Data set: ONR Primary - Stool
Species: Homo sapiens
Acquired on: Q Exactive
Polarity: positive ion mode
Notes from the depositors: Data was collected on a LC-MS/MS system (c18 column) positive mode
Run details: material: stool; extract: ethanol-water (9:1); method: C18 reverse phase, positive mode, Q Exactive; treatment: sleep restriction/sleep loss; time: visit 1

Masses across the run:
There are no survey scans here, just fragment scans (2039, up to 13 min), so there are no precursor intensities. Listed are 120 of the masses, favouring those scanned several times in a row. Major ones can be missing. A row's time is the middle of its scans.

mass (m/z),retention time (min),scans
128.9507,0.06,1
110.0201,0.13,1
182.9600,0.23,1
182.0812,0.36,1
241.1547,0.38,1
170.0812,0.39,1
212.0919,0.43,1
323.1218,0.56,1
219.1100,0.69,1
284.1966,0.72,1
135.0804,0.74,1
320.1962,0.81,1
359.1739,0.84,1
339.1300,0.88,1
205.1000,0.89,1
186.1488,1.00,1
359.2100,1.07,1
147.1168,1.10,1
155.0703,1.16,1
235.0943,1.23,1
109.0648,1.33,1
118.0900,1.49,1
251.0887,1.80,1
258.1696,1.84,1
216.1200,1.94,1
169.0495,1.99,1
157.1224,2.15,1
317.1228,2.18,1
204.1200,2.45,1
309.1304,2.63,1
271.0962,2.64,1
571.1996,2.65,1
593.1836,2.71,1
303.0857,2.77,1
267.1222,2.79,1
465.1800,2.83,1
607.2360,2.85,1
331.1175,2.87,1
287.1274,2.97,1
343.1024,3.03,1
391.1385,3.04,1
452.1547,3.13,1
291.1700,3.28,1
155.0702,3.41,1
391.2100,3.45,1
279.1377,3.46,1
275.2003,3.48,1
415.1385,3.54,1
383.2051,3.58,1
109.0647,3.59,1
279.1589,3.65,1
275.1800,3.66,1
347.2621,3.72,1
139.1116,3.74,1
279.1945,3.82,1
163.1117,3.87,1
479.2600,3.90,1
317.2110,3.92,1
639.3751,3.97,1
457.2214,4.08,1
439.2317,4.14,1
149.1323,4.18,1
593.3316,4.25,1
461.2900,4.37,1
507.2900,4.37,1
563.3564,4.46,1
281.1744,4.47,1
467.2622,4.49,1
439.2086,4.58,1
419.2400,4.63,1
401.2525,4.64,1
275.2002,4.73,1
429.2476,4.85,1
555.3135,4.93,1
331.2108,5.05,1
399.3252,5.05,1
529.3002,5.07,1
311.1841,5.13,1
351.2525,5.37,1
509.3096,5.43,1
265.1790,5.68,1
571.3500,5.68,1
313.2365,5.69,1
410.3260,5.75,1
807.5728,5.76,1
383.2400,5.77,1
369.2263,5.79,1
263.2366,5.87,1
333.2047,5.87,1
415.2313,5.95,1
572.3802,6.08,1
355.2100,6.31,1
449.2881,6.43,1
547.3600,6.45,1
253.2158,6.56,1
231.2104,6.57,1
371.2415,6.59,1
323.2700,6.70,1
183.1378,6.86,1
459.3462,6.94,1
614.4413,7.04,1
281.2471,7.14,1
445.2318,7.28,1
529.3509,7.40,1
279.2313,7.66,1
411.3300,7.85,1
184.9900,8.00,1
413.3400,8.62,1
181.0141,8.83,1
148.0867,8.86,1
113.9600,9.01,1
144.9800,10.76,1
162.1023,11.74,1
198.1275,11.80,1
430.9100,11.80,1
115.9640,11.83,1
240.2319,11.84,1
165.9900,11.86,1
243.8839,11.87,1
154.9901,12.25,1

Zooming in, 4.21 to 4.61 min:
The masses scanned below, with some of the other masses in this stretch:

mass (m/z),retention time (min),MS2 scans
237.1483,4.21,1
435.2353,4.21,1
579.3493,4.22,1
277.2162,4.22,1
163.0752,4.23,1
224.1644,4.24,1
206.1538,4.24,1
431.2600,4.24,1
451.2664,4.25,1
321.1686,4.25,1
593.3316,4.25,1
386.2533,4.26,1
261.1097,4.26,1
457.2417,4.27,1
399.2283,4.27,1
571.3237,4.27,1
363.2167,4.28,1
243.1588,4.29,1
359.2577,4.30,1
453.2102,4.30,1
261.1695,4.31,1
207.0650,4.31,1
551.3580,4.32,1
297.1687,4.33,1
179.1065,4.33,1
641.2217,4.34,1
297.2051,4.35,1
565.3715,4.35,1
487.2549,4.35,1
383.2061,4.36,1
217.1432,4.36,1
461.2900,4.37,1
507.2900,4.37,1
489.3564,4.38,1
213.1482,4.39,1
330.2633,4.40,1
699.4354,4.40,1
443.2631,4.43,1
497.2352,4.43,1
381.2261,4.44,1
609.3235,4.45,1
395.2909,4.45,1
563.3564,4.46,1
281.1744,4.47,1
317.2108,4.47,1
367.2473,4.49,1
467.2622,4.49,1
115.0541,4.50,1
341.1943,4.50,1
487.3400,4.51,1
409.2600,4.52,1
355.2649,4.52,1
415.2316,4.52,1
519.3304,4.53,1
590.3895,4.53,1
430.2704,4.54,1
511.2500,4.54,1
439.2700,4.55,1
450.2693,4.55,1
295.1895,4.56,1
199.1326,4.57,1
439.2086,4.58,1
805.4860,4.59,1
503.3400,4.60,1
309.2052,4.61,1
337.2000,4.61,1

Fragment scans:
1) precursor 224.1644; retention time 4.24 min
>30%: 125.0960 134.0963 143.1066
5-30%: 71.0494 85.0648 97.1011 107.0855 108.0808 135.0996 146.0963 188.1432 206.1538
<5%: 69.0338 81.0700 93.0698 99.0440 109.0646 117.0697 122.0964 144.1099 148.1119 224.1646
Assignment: Ion formula C13H22NO2+; adduct and structure open. Confidence 1.00.
Peak assignments: 224.1646 C13H22NO2+ (precursor) | 206.1538 C13H20NO+ (H2O lost) | 188.1432 C13H18N+ (2 H2O lost) | 148.1119 C10H14N+ (C3H8O2 lost) | 146.0963 C10H12N+ | 143.1066 C8H15O2+ (C5H7N lost) | 134.0963 C9H12N+ (C4H10O2 lost) | 122.0964 C8H12N+ (C5H10O2 lost) | 108.0808 C7H10N+ (C6H12O2 lost) | 107.0855 C8H11+ (C5H11NO2 lost) | 97.1011 C7H13+ (C6H9NO2 lost) | 93.0698 C7H9+ (C6H13NO2 lost) | 85.0648 C5H9O+ (C8H13NO lost) | 71.0494 C4H7O+ (C9H15NO lost) | 69.0338 C4H5O+ (C9H17NO lost)

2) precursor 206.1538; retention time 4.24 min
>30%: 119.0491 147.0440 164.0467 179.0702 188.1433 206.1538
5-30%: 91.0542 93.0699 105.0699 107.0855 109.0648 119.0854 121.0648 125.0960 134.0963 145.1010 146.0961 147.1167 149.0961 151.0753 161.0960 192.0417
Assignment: Tentative composition C13H20NO+. Confidence 0.76.
Peak assignments: 206.1538 C13H20NO+ (precursor) | 188.1433 C13H18N+ (H2O lost) | 161.0960 C11H13O+ (C2H7N lost) | 147.1167 C11H15+ (C2H5NO lost) | 146.0961 C10H12N+ (C3H8O lost) | 145.1010 C11H13+ (C2H7NO lost) | 134.0963 C9H12N+ (C4H8O lost) | 121.0648 C8H9O+ (C5H11N lost) | 119.0854 C9H11+ (C4H9NO lost) | 119.0491 C8H7O+ (C5H13N lost) | 109.0648 C7H9O+ (C6H11N lost) | 107.0855 C8H11+ (C5H9NO lost) | 105.0699 C8H9+ (C5H11NO lost) | 93.0699 C7H9+ (C6H11NO lost) | 91.0542 C7H7+ (C6H13NO lost)

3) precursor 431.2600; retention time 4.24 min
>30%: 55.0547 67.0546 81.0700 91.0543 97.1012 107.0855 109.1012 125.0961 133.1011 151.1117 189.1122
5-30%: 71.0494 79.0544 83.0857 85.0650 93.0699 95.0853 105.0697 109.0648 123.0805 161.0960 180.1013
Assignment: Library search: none. Formula: undetermined. Small ions: 151.1117 C10H15O+, 109.1012 C8H13+, 109.0648 C7H9O+, 107.0855 C8H11+, 105.0697 C8H9+, 97.1012 C7H13+, 95.0853 C7H11+, 93.0699 C7H9+, 91.0543 C7H7+, 85.0650 C5H9O+, 83.0857 C6H11+, 81.0700 C6H9+, 79.0544 C6H7+, 71.0494 C4H7O+, 67.0546 C5H7+, 55.0547 C4H7+.

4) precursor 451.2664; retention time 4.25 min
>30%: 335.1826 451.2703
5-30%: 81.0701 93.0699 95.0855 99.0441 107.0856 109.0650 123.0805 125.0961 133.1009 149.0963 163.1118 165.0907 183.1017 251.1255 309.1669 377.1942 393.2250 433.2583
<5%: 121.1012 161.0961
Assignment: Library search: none. Tentative formulas, best first: C23H40NaO7+, score 0.66. If right, neutral C23H40O7, [M+Na]+. Assuming C23H40NaO7+: assigned product ions: 393.2250 C20H34NaO6+, 377.1942 C19H30NaO6+, 335.1826 C17H28NaO5+, 309.1669 C15H26NaO5+, 251.1255 C12H20NaO4+, 183.1017 C10H15O3+, 165.0907 C10H13O2+, 163.1118 C11H15O+, 161.0961 C11H13O+, 109.0650 C7H9O+, 107.0856 C8H11+, 99.0441 C5H7O2+, 95.0855 C7H11+, 93.0699 C7H9+, 81.0701 C6H9+.

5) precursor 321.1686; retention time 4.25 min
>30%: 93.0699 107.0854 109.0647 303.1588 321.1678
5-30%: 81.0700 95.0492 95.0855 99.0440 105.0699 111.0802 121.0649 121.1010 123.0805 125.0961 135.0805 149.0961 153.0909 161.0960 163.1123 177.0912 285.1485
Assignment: Tentative composition C18H25O5+. Confidence 0.87.
Peak assignments: 321.1678 C18H25O5+ (precursor) | 303.1588 C18H23O4+ (H2O lost) | 285.1485 C18H21O3+ (2 H2O lost) | 177.0912 C11H13O2+ (C7H12O3 lost) | 163.1123 C11H15O+ (C7H10O4 lost) | 161.0960 C11H13O+ (C7H12O4 lost) | 153.0909 C9H13O2+ (C9H12O3 lost) | 121.0649 C8H9O+ | 111.0802 C7H11O+ | 109.0647 C7H9O+ | 107.0854 C8H11+ | 105.0699 C8H9+ | 99.0440 C5H7O2+ | 95.0855 C7H11+ | 95.0492 C6H7O+ | 93.0699 C7H9+ | 81.0700 C6H9+

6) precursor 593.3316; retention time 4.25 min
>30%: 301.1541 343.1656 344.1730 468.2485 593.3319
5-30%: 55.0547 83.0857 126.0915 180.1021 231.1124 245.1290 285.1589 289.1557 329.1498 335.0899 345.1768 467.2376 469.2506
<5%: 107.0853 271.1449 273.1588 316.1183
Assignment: C33H45N4O6+; most likely C33H44N4O6 as [M+H]+. No structure assigned. Confidence 0.85. Likely class: Tetrapyrroles and derivatives.
Peak assignments: 593.3319 C33H45N4O6+ (precursor) | 468.2485 C26H34N3O5+ (C7H11NO lost) | 344.1730 C19H24N2O4+• | 343.1656 C19H23N2O4+ | 329.1498 C18H21N2O4+ | 316.1183 C17H18NO5+ | 301.1541 C17H21N2O3+ | 289.1557 C16H21N2O3+ | 285.1589 C17H21N2O2+ | 273.1588 C16H21N2O2+ | 271.1449 C16H19N2O2+ | 245.1290 C14H17N2O2+ | 231.1124 C13H15N2O2+ | 180.1021 C10H14NO2+ | 126.0915 C7H12NO+ | 107.0853 C8H11+ | 83.0857 C6H11+ | 55.0547 C4H7+
Chance of each structure for C33H44N4O6 [M+H]+: 16% CCC1=C(C)C(Cc2[nH]c(C=C3N=C(CC4NC(=O)C(C)C4CC)C(C)=C3CCC(=O)O)c(CCC(=O)O)c2C)NC1=O (in silico) | 84% none of these

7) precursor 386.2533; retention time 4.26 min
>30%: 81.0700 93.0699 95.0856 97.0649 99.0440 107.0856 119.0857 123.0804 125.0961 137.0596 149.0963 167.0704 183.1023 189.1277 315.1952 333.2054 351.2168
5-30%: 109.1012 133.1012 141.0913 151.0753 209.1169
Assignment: C20H36NO6+; most likely C20H32O6 as [M+NH4]+. No structure assigned. Confidence 0.95.
Peak assignments: 351.2168 C20H31O5+ (H2O + NH3 lost) | 333.2054 C20H29O4+ (2 H2O + NH3 lost) | 315.1952 C20H27O3+ | 209.1169 C12H17O3+ (C8H19NO3 lost) | 189.1277 C13H17O+ | 183.1023 C10H15O3+ | 167.0704 C9H11O3+ | 151.0753 C9H11O2+ | 141.0913 C8H13O2+ | 137.0596 C8H9O2+ | 119.0857 C9H11+ | 109.1012 C8H13+ | 107.0856 C8H11+ | 99.0440 C5H7O2+ | 97.0649 C6H9O+ | 95.0856 C7H11+ | 93.0699 C7H9+ | 81.0700 C6H9+

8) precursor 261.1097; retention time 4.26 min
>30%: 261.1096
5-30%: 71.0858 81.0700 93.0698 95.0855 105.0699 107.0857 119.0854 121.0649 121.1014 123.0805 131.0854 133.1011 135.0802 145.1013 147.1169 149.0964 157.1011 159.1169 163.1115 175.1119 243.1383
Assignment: C13H18NaO4+; most likely C13H18O4 as [M+Na]+. No structure assigned. Confidence 0.82.
Peak assignments: 261.1096 C13H18NaO4+ (precursor) | 175.1119 C12H15O+ (CH3NaO3 lost) | 163.1115 C11H15O+ (C2H3NaO3 lost) | 159.1169 C12H15+ (CH3NaO4 lost) | 157.1011 C12H13+ | 147.1169 C11H15+ (C2H3NaO4 lost) | 145.1013 C11H13+ (C2H5NaO4 lost) | 131.0854 C10H11+ (C3H7NaO4 lost) | 121.0649 C8H9O+ (C5H9NaO3 lost) | 119.0854 C9H11+ (C4H7NaO4 lost) | 107.0857 C8H11+ (C5H7NaO4 lost) | 105.0699 C8H9+ (C5H9NaO4 lost) | 95.0855 C7H11+ (C6H7NaO4 lost) | 93.0698 C7H9+ (C6H9NaO4 lost) | 81.0700 C6H9+ (C7H9NaO4 lost) | 71.0858 C5H11+ (C8H7NaO4 lost)

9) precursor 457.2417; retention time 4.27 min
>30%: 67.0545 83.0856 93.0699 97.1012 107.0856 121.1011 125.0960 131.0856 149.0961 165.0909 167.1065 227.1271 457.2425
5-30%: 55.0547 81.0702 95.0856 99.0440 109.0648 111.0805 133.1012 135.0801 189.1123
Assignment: Tentative composition C23H37O9+. Confidence 0.56.
Peak assignments: 457.2425 C23H37O9+ (precursor) | 227.1271 C12H19O4+ | 189.1123 C9H17O4+ | 167.1065 C10H15O2+ | 165.0909 C10H13O2+ | 131.0856 C10H11+ | 111.0805 C7H11O+ | 109.0648 C7H9O+ | 107.0856 C8H11+ | 99.0440 C5H7O2+ | 97.1012 C7H13+ | 95.0856 C7H11+ | 93.0699 C7H9+ | 83.0856 C6H11+ | 81.0702 C6H9+ | 67.0545 C5H7+ | 55.0547 C4H7+

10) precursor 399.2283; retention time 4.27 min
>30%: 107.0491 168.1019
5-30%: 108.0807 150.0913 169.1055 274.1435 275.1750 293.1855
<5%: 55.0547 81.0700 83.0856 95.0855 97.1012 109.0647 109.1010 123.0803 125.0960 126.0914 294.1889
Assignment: C23H31N2O4+; most likely C23H30N2O4 as [M+H]+. No structure assigned. Confidence 0.84.
Peak assignments: 293.1855 C16H25N2O3+ (C7H6O lost) | 275.1750 C16H23N2O2+ (C7H8O2 lost) | 274.1435 C16H20NO3+ (C7H11NO lost) | 168.1019 C9H14NO2+ | 150.0913 C9H12NO+ | 108.0807 C7H10N+ | 107.0491 C7H7O+ | 83.0856 C6H11+

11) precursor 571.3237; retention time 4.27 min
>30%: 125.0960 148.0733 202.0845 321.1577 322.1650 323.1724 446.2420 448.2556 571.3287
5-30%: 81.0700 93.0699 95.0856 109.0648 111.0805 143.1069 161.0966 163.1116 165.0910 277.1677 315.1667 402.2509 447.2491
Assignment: Tentative composition C32H44N4NaO4+. Confidence 0.66.
Peak assignments: 571.3287 C32H44N4NaO4+ (precursor) | 448.2556 C25H35N3NaO3+ (C7H9NO lost) | 402.2509 C24H33N3NaO+ (C8H11NO3 lost) | 321.1577 C18H22N2NaO2+ | 315.1667 C16H24N2NaO3+ | 277.1677 C17H22N2Na+ | 202.0845 C10H13NNaO2+ | 165.0910 C10H13O2+ | 163.1116 C11H15O+ | 161.0966 C11H13O+ | 148.0733 C7H11NNaO+ | 143.1069 C8H15O2+ | 111.0805 C7H11O+ | 109.0648 C7H9O+ | 95.0856 C7H11+ | 93.0699 C7H9+ | 81.0700 C6H9+

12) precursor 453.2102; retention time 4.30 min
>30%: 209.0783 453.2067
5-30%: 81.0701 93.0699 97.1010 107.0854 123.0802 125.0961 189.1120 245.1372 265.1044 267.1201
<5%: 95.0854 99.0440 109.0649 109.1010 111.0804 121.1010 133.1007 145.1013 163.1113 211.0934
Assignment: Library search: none. Formula: undetermined. Small ions: 145.1013 C11H13+, 111.0804 C7H11O+, 109.1010 C8H13+, 109.0649 C7H9O+, 107.0854 C8H11+, 99.0440 C5H7O2+, 97.1010 C7H13+, 95.0854 C7H11+, 93.0699 C7H9+, 81.0701 C6H9+.

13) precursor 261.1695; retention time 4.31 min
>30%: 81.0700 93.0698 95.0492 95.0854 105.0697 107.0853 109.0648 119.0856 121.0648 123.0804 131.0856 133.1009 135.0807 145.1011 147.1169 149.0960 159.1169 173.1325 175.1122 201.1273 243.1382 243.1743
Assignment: C13H25O5+; most likely C13H24O5 as [M+H]+. No structure assigned. Confidence 0.82.
Peak assignments: 175.1122 C12H15O+ | 159.1169 C12H15+ | 147.1169 C11H15+ | 145.1011 C11H13+ | 131.0856 C10H11+ | 121.0648 C8H9O+ | 119.0856 C9H11+ | 109.0648 C7H9O+ | 107.0853 C8H11+ | 105.0697 C8H9+ | 95.0854 C7H11+ (C6H14O5 lost) | 95.0492 C6H7O+ | 93.0698 C7H9+ | 81.0700 C6H9+ (C7H16O5 lost)

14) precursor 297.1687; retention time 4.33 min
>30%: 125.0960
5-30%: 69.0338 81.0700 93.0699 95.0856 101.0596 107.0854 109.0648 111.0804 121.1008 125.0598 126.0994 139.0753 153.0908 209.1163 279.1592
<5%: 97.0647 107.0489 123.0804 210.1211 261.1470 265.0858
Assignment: Ion formula C16H25O5+; adduct and structure open. This ion alone may not settle the call. Confidence 0.91.
Peak assignments: 279.1592 C16H23O4+ (H2O lost) | 209.1163 C12H17O3+ (C4H8O2 lost) | 153.0908 C9H13O2+ (C7H12O3 lost) | 139.0753 C8H11O2+ (C8H14O3 lost) | 125.0598 C7H9O2+ (C9H16O3 lost) | 111.0804 C7H11O+ (C9H14O4 lost) | 109.0648 C7H9O+ (C9H16O4 lost) | 107.0854 C8H11+ (C8H14O5 lost) | 107.0489 C7H7O+ (C9H18O4 lost) | 101.0596 C5H9O2+ (C11H16O3 lost) | 97.0647 C6H9O+ | 95.0856 C7H11+ | 93.0699 C7H9+ | 81.0700 C6H9+ | 69.0338 C4H5O+

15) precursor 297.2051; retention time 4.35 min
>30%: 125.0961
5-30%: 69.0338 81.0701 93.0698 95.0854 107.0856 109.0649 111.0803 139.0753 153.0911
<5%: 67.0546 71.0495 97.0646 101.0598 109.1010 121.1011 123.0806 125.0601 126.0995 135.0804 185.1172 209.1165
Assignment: Tentative composition C17H29O4+. Confidence 0.81.
Peak assignments: 185.1172 C10H17O3+ (C7H12O lost) | 153.0911 C9H13O2+ (C8H16O2 lost) | 139.0753 C8H11O2+ (C9H18O2 lost) | 125.0601 C7H9O2+ (C10H20O2 lost) | 111.0803 C7H11O+ (C10H18O3 lost) | 109.0649 C7H9O+ (C10H20O3 lost) | 107.0856 C8H11+ (C9H18O4 lost) | 95.0854 C7H11+ | 93.0698 C7H9+ | 81.0701 C6H9+ | 69.0338 C4H5O+ | 67.0546 C5H7+

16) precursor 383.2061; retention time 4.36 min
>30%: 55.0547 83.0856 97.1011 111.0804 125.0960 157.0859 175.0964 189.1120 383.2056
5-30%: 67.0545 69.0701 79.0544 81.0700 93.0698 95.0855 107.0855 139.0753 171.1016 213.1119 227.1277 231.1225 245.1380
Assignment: Tentative composition C20H31O7+. This ion alone may not settle the call. Confidence 0.70.
Peak assignments: 383.2056 C20H31O7+ (precursor) | 245.1380 C12H21O5+ (C8H10O2 lost) | 231.1225 C11H19O5+ (C9H12O2 lost) | 227.1277 C12H19O4+ (C8H12O3 lost) | 213.1119 C11H17O4+ (C9H14O3 lost) | 189.1120 C9H17O4+ (C11H14O3 lost) | 175.0964 C8H15O4+ | 171.1016 C9H15O3+ | 157.0859 C8H13O3+ | 139.0753 C8H11O2+ | 111.0804 C7H11O+ | 107.0855 C8H11+ | 97.1011 C7H13+ | 95.0855 C7H11+ | 93.0698 C7H9+ | 83.0856 C6H11+ | 81.0700 C6H9+ | 79.0544 C6H7+ | 69.0701 C5H9+ | 67.0545 C5H7+ | 55.0547 C4H7+

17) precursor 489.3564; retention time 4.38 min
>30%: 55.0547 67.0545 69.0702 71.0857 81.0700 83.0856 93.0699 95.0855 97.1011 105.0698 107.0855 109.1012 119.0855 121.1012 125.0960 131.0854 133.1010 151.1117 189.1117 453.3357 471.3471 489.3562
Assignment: Ion formula C30H49O5+; adduct and structure open. Confidence 0.99.
Peak assignments: 489.3562 C30H49O5+ (precursor) | 471.3471 C30H47O4+ (H2O lost) | 453.3357 C30H45O3+ (2 H2O lost) | 189.1117 C9H17O4+ | 151.1117 C10H15O+ | 131.0854 C10H11+ | 119.0855 C9H11+ | 109.1012 C8H13+ | 107.0855 C8H11+ | 105.0698 C8H9+ | 97.1011 C7H13+ | 95.0855 C7H11+ | 93.0699 C7H9+ | 83.0856 C6H11+ | 81.0700 C6H9+ | 71.0857 C5H11+ | 69.0702 C5H9+ | 67.0545 C5H7+ | 55.0547 C4H7+

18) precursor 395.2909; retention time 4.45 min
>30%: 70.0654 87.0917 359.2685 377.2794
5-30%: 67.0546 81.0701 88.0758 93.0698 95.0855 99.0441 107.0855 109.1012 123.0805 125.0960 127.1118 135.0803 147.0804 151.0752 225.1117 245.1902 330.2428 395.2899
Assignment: C22H39N2O4+; most likely C22H38N2O4 as [M+H]+. No structure assigned. Confidence 0.79.
Peak assignments: 395.2899 C22H39N2O4+ (precursor) | 377.2794 C22H37N2O3+ (H2O lost) | 359.2685 C22H35N2O2+ (2 H2O lost) | 330.2428 C21H32NO2+ | 245.1902 C17H25O+ (C5H14N2O3 lost) | 225.1117 C12H17O4+ (C10H22N2 lost) | 151.0752 C9H11O2+ | 147.0804 C10H11O+ | 127.1118 C8H15O+ | 109.1012 C8H13+ | 107.0855 C8H11+ | 99.0441 C5H7O2+ | 95.0855 C7H11+ | 93.0698 C7H9+ | 88.0758 C4H10NO+ | 87.0917 C4H11N2+ | 81.0701 C6H9+ | 70.0654 C4H8N+ | 67.0546 C5H7+

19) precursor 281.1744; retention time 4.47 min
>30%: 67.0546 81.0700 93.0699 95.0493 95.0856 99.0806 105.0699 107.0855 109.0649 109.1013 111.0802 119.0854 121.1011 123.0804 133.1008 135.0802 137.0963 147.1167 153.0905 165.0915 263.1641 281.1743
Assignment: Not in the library, but it fragments like Jasmonic acid (CCC=CCC1C(=O)CCC1CC(=O)O) offset by +70.0419 = +C4H6O. 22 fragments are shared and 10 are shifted. Ion C16H25O4+, neutral C16H24O4. The formula is firmer than the structure.
Peak assignments: 281.1743 C16H25O4+ (precursor) | 165.0915 C10H13O2+ (C6H12O2 lost) | 153.0905 C9H13O2+ (C7H12O2 lost) | 147.1167 C11H15+ (C5H10O4 lost) | 137.0963 C9H13O+ (C7H12O3 lost) | 119.0854 C9H11+ (C7H14O4 lost) | 111.0802 C7H11O+ (C9H14O3 lost) | 109.1013 C8H13+ (C8H12O4 lost) | 109.0649 C7H9O+ (C9H16O3 lost) | 107.0855 C8H11+ (C8H14O4 lost) | 105.0699 C8H9+ (C8H16O4 lost) | 95.0856 C7H11+ (C9H14O4 lost) | 95.0493 C6H7O+ (C10H18O3 lost) | 93.0699 C7H9+ (C9H16O4 lost) | 81.0700 C6H9+ | 67.0546 C5H7+

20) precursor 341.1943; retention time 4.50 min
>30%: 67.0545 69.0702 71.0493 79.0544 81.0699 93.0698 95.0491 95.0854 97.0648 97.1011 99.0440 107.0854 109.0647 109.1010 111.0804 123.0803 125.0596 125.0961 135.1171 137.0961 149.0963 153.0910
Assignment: Ion formula C18H29O6+; adduct and structure open. Confidence 0.95.
Peak assignments: 153.0910 C9H13O2+ (C9H16O4 lost) | 137.0961 C9H13O+ | 135.1171 C10H15+ | 125.0596 C7H9O2+ | 111.0804 C7H11O+ | 109.1010 C8H13+ | 109.0647 C7H9O+ | 107.0854 C8H11+ | 99.0440 C5H7O2+ | 97.1011 C7H13+ | 97.0648 C6H9O+ | 95.0854 C7H11+ | 95.0491 C6H7O+ | 93.0698 C7H9+ | 81.0699 C6H9+ | 79.0544 C6H7+ | 71.0493 C4H7O+ | 69.0702 C5H9+ | 67.0545 C5H7+

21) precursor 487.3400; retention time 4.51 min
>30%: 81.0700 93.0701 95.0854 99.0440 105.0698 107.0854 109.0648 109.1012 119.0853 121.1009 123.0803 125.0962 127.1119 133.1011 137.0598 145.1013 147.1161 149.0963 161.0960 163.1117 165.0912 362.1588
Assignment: Ion formula C30H47O5+; adduct and structure open. Confidence 0.99.
Peak assignments: 165.0912 C10H13O2+ | 163.1117 C11H15O+ | 161.0960 C11H13O+ | 147.1161 C11H15+ | 145.1013 C11H13+ | 137.0598 C8H9O2+ | 127.1119 C8H15O+ | 119.0853 C9H11+ | 109.1012 C8H13+ | 109.0648 C7H9O+ | 107.0854 C8H11+ | 105.0698 C8H9+ | 99.0440 C5H7O2+ | 95.0854 C7H11+ | 93.0701 C7H9+ | 81.0700 C6H9+

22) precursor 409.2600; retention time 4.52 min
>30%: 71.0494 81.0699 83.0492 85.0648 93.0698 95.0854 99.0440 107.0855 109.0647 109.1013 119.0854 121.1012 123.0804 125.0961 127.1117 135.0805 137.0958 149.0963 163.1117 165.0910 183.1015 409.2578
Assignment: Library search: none. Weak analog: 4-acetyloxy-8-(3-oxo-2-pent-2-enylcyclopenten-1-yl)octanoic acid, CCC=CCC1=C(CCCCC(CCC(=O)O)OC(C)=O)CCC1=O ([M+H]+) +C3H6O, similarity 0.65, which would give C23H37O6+. Tentative formulas, best first: C20H41O6S+, score 0.32. Small ions: 163.1117 C11H15O+, 127.1117 C8H15O+, 119.0854 C9H11+, 109.1013 C8H13+, 109.0647 C7H9O+, 107.0855 C8H11+, 99.0440 C5H7O2+, 95.0854 C7H11+, 93.0698 C7H9+, 85.0648 C5H9O+, 83.0492 C5H7O+, 81.0699 C6H9+, 71.0494 C4H7O+.

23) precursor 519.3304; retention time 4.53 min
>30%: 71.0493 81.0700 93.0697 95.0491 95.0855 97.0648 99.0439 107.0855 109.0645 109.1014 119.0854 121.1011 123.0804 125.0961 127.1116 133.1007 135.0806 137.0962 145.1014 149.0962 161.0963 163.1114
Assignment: Ion formula C30H47O7+; adduct and structure open. Confidence 0.92.
Peak assignments: 163.1114 C11H15O+ | 161.0963 C11H13O+ | 145.1014 C11H13+ | 137.0962 C9H13O+ | 127.1116 C8H15O+ | 119.0854 C9H11+ | 109.1014 C8H13+ | 109.0645 C7H9O+ | 107.0855 C8H11+ | 99.0439 C5H7O2+ | 97.0648 C6H9O+ | 95.0855 C7H11+ | 95.0491 C6H7O+ | 93.0697 C7H9+ | 81.0700 C6H9+ | 71.0493 C4H7O+

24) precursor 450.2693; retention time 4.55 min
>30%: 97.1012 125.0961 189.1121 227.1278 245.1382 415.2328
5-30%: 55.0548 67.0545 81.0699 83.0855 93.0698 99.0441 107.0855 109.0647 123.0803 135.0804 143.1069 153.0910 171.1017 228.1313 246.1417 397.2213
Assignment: Tentative composition C21H40NO9+.
Peak assignments: 415.2328 C21H35O8+ (H2O + NH3 lost) | 397.2213 C21H33O7+ (2 H2O + NH3 lost) | 245.1382 C12H21O5+ | 227.1278 C12H19O4+ | 189.1121 C9H17O4+ | 171.1017 C9H15O3+ | 153.0910 C9H13O2+ | 143.1069 C8H15O2+ | 109.0647 C7H9O+ | 107.0855 C8H11+ | 99.0441 C5H7O2+ | 97.1012 C7H13+ | 93.0698 C7H9+ | 83.0855 C6H11+ | 81.0699 C6H9+ | 67.0545 C5H7+ | 55.0548 C4H7+

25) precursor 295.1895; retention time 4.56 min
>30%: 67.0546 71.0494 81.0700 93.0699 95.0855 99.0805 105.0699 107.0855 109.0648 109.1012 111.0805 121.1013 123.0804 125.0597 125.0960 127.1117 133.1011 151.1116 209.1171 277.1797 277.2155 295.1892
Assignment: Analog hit: FA 18:3;O2 | [M+H-H2O]+ | delta +1.9793 | +O -CH2. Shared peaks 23, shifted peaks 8. Ion formula C17H27O4+. The formula is firmer than the structure.
Peak assignments: 295.1892 C17H27O4+ (precursor) | 277.1797 C17H25O3+ (H2O lost) | 151.1116 C10H15O+ (C7H12O3 lost) | 125.0597 C7H9O2+ (C10H18O2 lost) | 111.0805 C7H11O+ (C10H16O3 lost) | 109.1012 C8H13+ (C9H14O4 lost) | 109.0648 C7H9O+ (C10H18O3 lost) | 107.0855 C8H11+ (C9H16O4 lost) | 105.0699 C8H9+ (C9H18O4 lost) | 99.0805 C6H11O+ (C11H16O3 lost) | 95.0855 C7H11+ | 93.0699 C7H9+ | 81.0700 C6H9+ | 71.0494 C4H7O+ | 67.0546 C5H7+

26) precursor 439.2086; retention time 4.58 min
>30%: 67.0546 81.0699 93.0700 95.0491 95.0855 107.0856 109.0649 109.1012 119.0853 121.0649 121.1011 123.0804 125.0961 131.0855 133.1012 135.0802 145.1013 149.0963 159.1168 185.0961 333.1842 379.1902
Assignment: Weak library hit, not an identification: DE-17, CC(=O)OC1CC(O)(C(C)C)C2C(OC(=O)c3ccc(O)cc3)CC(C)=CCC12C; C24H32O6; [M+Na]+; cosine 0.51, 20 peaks. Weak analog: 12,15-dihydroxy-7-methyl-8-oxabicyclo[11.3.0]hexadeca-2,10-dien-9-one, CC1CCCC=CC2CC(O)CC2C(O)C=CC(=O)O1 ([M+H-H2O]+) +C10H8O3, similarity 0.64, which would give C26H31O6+. Tentative formulas, best first: C24H32NaO6+, score 0.55; C21H31N2O8+, score 0.10. If right, neutral C24H32O6, [M+Na]+. Assuming C24H32NaO6+: assigned product ions: 379.1902 C24H27O4+, 333.1842 C23H25O2+, 185.0961 C13H13O+, 159.1168 C12H15+, 145.1013 C11H13+, 131.0855 C10H11+, 121.0649 C8H9O+, 119.0853 C9H11+, 109.1012 C8H13+, 109.0649 C7H9O+, 107.0856 C8H11+, 95.0855 C7H11+, 95.0491 C6H7O+, 93.0700 C7H9+, 81.0699 C6H9+, 67.0546 C5H7+.

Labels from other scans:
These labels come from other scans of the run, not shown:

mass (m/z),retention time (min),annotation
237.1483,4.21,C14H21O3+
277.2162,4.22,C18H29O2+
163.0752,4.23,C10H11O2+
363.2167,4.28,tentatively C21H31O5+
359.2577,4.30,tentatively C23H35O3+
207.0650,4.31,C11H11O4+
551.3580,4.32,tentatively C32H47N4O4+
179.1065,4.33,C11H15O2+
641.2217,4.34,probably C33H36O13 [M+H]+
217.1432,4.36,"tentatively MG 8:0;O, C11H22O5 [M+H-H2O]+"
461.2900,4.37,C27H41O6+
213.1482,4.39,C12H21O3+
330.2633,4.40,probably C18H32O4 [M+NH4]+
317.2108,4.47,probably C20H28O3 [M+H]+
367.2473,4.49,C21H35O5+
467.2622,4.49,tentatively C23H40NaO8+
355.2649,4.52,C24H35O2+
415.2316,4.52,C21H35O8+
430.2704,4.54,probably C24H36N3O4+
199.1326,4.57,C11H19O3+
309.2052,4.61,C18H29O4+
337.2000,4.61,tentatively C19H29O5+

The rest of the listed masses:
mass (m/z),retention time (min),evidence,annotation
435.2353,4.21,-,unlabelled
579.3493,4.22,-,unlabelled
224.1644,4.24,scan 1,C13H22NO2+
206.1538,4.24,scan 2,tentatively C13H20NO+
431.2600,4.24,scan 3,unlabelled
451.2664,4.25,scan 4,unlabelled
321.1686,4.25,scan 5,tentatively C18H25O5+
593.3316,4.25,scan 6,probably C33H44N4O6 [M+H]+
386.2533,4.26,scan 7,probably C20H32O6 [M+NH4]+
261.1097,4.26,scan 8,probably C13H18O4 [M+Na]+
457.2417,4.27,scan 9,tentatively C23H37O9+
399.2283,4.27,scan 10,probably C23H30N2O4 [M+H]+
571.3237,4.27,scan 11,tentatively C32H44N4NaO4+
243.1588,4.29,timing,probably [M+H-H2O]+ of the molecule that gives 261.1695 (C13H24O5)
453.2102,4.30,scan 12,unlabelled
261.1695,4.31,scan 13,probably C13H24O5 [M+H]+
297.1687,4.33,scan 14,probably C16H25O5+
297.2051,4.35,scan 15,tentatively C17H29O4+
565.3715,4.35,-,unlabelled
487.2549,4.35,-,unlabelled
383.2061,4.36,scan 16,tentatively C20H31O7+
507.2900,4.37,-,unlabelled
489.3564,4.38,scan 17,C30H49O5+
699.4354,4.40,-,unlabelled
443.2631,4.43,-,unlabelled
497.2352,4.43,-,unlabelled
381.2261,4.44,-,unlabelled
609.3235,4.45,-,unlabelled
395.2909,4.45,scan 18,probably C22H38N2O4 [M+H]+
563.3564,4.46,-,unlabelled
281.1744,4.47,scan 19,C16H25O4+
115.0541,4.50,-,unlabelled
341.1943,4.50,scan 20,C18H29O6+
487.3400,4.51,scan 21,C30H47O5+
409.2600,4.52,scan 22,unlabelled
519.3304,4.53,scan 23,C30H47O7+
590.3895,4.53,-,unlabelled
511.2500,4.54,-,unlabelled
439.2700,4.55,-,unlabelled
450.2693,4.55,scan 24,tentatively C21H40NO9+
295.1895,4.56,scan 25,C17H27O4+
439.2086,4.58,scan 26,unlabelled
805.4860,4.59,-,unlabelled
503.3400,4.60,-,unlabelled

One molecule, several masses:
- At 4.31 min, 2 masses probably come from one molecule, C13H24O5: 261.1695 [M+H]+ and 243.1588 [M+H-H2O]+.